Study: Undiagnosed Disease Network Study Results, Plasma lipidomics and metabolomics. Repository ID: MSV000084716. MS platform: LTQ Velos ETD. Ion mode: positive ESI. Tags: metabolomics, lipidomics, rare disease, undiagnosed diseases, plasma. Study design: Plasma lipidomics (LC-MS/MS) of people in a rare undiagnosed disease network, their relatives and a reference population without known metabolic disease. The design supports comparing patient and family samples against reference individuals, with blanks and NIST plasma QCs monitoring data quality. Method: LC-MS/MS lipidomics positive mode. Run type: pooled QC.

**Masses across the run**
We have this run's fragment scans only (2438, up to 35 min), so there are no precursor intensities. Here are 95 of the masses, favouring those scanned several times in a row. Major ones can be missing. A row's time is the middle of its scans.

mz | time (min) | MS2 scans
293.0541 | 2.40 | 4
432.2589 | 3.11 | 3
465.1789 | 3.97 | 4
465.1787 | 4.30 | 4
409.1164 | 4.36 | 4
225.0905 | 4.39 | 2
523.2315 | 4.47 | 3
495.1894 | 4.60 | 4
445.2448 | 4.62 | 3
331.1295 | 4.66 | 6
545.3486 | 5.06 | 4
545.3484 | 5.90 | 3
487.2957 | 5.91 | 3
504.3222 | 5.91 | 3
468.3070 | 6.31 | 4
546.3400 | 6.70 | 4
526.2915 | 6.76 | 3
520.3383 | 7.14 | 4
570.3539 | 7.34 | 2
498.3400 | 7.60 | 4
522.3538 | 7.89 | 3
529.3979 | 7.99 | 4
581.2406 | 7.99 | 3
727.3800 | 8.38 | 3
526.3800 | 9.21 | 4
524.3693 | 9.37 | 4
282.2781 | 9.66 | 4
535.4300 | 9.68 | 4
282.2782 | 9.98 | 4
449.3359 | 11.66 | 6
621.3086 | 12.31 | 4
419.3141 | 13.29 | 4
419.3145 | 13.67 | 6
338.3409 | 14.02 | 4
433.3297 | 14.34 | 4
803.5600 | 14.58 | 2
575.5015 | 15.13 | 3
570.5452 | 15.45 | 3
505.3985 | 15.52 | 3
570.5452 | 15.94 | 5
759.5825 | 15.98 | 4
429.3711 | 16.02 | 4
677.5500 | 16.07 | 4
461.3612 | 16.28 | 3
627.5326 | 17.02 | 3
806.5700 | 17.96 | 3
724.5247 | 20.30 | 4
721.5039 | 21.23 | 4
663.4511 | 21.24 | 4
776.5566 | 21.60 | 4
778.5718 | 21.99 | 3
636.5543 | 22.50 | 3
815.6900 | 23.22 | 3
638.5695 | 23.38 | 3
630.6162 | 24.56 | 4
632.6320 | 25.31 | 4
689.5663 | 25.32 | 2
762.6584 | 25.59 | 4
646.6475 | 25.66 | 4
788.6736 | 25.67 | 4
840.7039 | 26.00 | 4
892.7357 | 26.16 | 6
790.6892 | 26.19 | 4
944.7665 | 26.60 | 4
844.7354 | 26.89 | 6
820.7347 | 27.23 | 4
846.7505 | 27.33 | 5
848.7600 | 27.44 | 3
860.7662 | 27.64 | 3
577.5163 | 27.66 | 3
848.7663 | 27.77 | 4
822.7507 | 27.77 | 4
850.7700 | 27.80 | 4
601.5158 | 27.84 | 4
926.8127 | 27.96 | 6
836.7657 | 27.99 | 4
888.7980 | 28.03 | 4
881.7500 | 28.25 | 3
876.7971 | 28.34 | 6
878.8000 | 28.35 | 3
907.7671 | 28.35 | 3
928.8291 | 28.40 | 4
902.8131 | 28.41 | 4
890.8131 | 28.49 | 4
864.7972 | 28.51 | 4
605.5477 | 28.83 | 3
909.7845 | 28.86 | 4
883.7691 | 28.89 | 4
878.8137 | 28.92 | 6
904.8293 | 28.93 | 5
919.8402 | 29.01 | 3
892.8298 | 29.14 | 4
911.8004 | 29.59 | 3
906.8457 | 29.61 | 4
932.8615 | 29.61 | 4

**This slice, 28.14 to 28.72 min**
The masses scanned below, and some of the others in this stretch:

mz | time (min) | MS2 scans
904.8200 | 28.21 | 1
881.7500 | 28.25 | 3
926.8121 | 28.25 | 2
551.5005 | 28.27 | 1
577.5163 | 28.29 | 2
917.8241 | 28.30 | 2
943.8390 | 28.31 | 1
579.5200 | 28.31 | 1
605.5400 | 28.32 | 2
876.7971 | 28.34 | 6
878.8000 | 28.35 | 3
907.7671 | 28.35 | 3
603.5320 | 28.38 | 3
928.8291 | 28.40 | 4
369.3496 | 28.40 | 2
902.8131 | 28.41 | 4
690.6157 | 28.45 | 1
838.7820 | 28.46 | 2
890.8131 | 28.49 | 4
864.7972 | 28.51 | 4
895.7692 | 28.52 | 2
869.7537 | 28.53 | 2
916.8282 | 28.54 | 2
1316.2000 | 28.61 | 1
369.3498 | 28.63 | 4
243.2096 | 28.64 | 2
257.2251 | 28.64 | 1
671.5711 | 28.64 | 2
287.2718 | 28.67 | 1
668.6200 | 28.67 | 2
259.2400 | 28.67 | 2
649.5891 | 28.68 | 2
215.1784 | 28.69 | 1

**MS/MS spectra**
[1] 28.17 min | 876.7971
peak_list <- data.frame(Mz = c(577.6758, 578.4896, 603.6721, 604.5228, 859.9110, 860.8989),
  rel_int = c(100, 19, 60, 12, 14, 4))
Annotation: Ion formula probably C55H106NO6+.

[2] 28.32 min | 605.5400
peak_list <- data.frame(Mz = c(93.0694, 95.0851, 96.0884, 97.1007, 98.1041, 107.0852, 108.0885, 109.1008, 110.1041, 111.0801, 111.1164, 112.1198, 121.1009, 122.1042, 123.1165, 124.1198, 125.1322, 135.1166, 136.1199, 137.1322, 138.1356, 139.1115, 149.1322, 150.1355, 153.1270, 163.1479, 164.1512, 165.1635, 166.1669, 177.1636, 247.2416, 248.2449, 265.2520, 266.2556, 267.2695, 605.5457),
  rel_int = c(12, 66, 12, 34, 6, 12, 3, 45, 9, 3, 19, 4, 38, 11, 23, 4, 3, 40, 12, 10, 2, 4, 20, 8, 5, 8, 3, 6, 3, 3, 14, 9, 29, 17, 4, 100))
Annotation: By mass alone: 135.1166 C10H15+, 121.1009 C9H13+, 109.1008 C8H13+, 97.1007 C7H13+, 95.0851 C7H11+.

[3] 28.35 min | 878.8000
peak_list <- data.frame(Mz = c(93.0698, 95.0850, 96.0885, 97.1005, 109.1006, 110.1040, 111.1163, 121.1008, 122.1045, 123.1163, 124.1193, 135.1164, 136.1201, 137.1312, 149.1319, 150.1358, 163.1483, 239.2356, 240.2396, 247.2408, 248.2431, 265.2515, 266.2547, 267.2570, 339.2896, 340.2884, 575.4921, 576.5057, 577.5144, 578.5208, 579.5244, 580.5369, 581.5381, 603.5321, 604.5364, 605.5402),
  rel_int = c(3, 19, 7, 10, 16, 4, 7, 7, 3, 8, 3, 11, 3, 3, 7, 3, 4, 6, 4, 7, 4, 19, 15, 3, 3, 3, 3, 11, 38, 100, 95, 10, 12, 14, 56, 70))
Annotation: By mass alone: 135.1164 C10H15+, 123.1163 C9H15+, 109.1006 C8H13+, 97.1005 C7H13+, 95.0850 C7H11+.

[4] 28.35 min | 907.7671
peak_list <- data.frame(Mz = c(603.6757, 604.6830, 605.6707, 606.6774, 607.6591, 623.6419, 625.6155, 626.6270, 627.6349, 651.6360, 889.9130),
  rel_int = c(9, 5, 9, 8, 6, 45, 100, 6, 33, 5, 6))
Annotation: The ion is C57H104NaO6+. A better scan would help confirm this.

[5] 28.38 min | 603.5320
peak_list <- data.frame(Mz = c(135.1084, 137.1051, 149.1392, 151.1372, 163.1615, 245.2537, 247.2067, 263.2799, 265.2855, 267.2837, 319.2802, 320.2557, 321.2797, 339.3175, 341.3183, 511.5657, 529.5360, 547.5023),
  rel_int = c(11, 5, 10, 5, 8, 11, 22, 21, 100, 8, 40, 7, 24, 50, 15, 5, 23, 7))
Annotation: The ion is C39H71O4+. A better scan would help confirm this.

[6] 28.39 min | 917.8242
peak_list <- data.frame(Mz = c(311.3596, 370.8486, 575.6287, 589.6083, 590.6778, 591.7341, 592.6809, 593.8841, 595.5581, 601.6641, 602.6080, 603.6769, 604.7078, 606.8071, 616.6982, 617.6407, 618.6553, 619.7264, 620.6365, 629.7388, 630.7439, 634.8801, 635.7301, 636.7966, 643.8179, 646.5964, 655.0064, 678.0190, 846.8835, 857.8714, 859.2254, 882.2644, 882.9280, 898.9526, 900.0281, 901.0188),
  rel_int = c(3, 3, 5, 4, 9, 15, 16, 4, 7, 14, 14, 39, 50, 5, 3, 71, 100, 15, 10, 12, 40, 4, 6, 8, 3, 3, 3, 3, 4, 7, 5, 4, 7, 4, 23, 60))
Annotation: Ion formula probably C57H109N2O6+. Another ion of the same compound would help confirm this.

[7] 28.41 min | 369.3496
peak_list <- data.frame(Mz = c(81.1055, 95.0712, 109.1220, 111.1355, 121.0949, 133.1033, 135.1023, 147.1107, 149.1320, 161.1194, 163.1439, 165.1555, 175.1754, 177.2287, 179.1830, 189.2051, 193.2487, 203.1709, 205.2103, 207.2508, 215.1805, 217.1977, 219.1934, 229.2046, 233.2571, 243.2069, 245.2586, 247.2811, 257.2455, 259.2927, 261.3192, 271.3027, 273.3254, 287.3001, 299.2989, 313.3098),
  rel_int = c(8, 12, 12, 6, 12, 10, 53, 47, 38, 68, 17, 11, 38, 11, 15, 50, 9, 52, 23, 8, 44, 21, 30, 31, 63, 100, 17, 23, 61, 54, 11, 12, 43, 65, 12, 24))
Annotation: Ion formula probably C27H45+. A better scan would help confirm this. Much of the strong signal is not assigned to this ion.

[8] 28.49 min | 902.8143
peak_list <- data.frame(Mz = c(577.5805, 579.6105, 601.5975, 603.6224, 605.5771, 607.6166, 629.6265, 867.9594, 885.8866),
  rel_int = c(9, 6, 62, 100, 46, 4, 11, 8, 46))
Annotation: The ion is C57H108NO6+. A better scan would help confirm this. Much of the strong signal is not assigned to this ion.

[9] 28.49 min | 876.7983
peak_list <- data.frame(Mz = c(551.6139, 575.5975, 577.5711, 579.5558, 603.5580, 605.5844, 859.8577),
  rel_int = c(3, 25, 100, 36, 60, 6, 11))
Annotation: Ion formula probably C55H106NO6+.

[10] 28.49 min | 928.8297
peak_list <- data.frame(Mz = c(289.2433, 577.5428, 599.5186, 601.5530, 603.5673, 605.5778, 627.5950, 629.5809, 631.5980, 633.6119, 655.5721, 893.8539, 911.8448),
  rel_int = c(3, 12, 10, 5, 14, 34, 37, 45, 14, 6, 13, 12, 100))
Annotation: Ion formula probably C59H110NO6+. A better scan would help confirm this.

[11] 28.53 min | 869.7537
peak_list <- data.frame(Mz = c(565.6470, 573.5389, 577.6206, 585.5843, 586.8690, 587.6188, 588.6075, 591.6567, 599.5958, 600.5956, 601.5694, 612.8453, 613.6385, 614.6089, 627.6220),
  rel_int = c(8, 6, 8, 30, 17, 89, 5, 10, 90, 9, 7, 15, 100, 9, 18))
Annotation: The ion is C54H102NaO6+. A better scan would help confirm this.

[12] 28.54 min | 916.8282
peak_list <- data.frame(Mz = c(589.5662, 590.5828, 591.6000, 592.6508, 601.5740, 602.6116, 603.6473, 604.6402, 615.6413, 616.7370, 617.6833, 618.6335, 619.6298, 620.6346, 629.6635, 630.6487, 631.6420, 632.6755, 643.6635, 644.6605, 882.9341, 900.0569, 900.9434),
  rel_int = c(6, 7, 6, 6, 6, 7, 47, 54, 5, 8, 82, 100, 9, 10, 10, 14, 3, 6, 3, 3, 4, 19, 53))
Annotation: Peaks explained: 615.6413 C43H83O+, 601.5740 C37H77O5+. Ion formula probably C58H110NO6+.

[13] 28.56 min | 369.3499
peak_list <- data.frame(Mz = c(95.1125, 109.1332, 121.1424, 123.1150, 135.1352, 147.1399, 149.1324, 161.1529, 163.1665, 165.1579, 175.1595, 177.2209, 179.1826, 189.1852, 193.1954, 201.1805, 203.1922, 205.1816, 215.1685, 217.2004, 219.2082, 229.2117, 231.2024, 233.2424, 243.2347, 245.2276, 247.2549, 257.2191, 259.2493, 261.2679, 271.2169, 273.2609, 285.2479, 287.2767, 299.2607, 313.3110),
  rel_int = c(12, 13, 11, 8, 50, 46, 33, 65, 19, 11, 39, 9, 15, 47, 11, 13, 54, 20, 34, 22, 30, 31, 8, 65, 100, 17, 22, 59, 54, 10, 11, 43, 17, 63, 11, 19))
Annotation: Ion formula probably C27H45+. A better scan would help confirm this. Much of the strong signal is not assigned to this ion.

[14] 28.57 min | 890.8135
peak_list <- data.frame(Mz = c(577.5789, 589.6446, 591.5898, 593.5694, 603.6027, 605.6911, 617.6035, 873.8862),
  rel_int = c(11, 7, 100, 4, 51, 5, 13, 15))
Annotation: Ion formula probably C56H108NO6+. A better scan would help confirm this.

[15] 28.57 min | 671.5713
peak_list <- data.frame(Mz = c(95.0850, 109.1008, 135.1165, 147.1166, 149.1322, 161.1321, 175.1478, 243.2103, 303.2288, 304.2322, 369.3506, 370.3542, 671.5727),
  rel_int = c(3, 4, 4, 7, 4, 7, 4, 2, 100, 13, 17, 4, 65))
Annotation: Tentatively the lipid CE 18:2 (C45H76O2, [M+Na]+).

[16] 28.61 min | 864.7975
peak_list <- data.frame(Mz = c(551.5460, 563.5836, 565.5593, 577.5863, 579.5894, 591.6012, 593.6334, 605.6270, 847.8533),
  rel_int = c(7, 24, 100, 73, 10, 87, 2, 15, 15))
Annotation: The ion is C54H106NO6+. A better scan would help confirm this.

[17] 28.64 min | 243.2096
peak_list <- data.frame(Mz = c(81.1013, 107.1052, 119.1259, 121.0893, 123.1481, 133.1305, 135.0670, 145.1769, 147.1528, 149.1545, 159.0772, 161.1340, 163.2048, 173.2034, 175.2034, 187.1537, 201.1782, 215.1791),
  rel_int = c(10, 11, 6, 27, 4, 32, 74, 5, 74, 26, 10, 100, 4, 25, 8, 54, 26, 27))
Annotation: Neutral losses: C2H4 to 215.1791. The ion is C18H27+. A better scan would help confirm this. Much of the strong signal is not assigned to this ion.

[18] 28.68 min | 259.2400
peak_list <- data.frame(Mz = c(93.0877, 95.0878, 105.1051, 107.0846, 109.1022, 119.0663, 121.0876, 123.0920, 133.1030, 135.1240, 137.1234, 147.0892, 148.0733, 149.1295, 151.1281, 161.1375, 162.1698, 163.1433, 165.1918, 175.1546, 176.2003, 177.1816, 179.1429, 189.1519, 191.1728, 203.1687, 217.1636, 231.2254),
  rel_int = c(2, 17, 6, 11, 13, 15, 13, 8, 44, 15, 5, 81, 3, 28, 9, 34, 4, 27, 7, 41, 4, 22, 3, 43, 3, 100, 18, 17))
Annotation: The ion is C19H31+. A better scan would help confirm this. Much of the strong signal is not assigned to this ion.

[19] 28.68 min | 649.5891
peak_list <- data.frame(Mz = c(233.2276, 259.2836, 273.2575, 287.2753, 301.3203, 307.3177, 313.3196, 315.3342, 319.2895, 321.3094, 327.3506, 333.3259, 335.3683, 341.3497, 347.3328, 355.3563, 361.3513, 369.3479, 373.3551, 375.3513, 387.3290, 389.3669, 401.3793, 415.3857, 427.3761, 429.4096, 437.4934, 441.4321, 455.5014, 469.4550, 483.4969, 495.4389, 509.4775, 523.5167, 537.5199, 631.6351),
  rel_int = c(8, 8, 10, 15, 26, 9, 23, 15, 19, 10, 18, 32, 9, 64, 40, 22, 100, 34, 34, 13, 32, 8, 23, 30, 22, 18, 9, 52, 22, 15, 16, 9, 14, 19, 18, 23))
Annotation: Appears at about the same time as scan 15, and the two masses fit one molecule, C45H76O2, as [M+Na]+ there and [M+H]+ here. So this ion is probably C45H77O2+.

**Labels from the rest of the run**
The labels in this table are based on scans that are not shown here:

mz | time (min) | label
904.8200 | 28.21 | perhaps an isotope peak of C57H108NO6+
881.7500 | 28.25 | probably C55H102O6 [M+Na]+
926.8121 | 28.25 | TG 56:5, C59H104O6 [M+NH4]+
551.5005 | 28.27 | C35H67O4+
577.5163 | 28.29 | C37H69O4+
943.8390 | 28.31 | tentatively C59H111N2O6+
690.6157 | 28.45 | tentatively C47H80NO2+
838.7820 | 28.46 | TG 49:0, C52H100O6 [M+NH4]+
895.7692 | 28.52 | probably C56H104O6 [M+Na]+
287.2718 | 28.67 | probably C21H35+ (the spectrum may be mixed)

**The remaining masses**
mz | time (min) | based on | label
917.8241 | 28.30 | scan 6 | tentatively C57H109N2O6+
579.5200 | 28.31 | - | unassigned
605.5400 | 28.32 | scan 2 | unassigned
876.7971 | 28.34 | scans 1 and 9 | tentatively C55H106NO6+
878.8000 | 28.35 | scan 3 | unassigned
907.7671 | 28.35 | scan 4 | probably C57H104NaO6+
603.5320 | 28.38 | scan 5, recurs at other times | probably C39H71O4+ (perhaps background, or a peak's tail)
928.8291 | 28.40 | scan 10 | tentatively C59H110NO6+
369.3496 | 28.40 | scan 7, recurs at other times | tentatively C27H45+ (the spectrum may be mixed) (perhaps background, or a peak's tail)
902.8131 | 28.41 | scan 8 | probably C57H108NO6+ (the spectrum may be mixed)
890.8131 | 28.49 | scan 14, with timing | probably [M+NH4]+ of the molecule that gives 895.7692 (C56H104O6)
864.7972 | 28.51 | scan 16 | probably C54H106NO6+
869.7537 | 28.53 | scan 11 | probably C54H102NaO6+
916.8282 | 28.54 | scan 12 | tentatively C58H110NO6+
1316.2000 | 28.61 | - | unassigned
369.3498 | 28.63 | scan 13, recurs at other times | tentatively C27H45+ (the spectrum may be mixed) (perhaps background, or a peak's tail)
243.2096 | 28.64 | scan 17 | probably C18H27+ (the spectrum may be mixed)
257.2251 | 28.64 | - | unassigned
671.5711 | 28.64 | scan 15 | tentatively CE 18:2, C45H76O2 [M+Na]+
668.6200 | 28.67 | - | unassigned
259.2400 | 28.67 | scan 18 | probably C19H31+ (the spectrum may be mixed)
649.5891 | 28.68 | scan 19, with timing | probably [M+H]+ of the molecule that gives 671.5711 (tentatively CE 18:2)
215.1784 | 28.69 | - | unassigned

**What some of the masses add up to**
- At 28.52 min, 2 masses probably come from one molecule, C56H104O6: 895.7692 [M+Na]+ and 890.8131 [M+NH4]+.
- At 28.64 min, 2 masses probably come from one molecule, tentatively CE 18:2 (C45H76O2): 671.5711 [M+Na]+ and 649.5891 [M+H]+.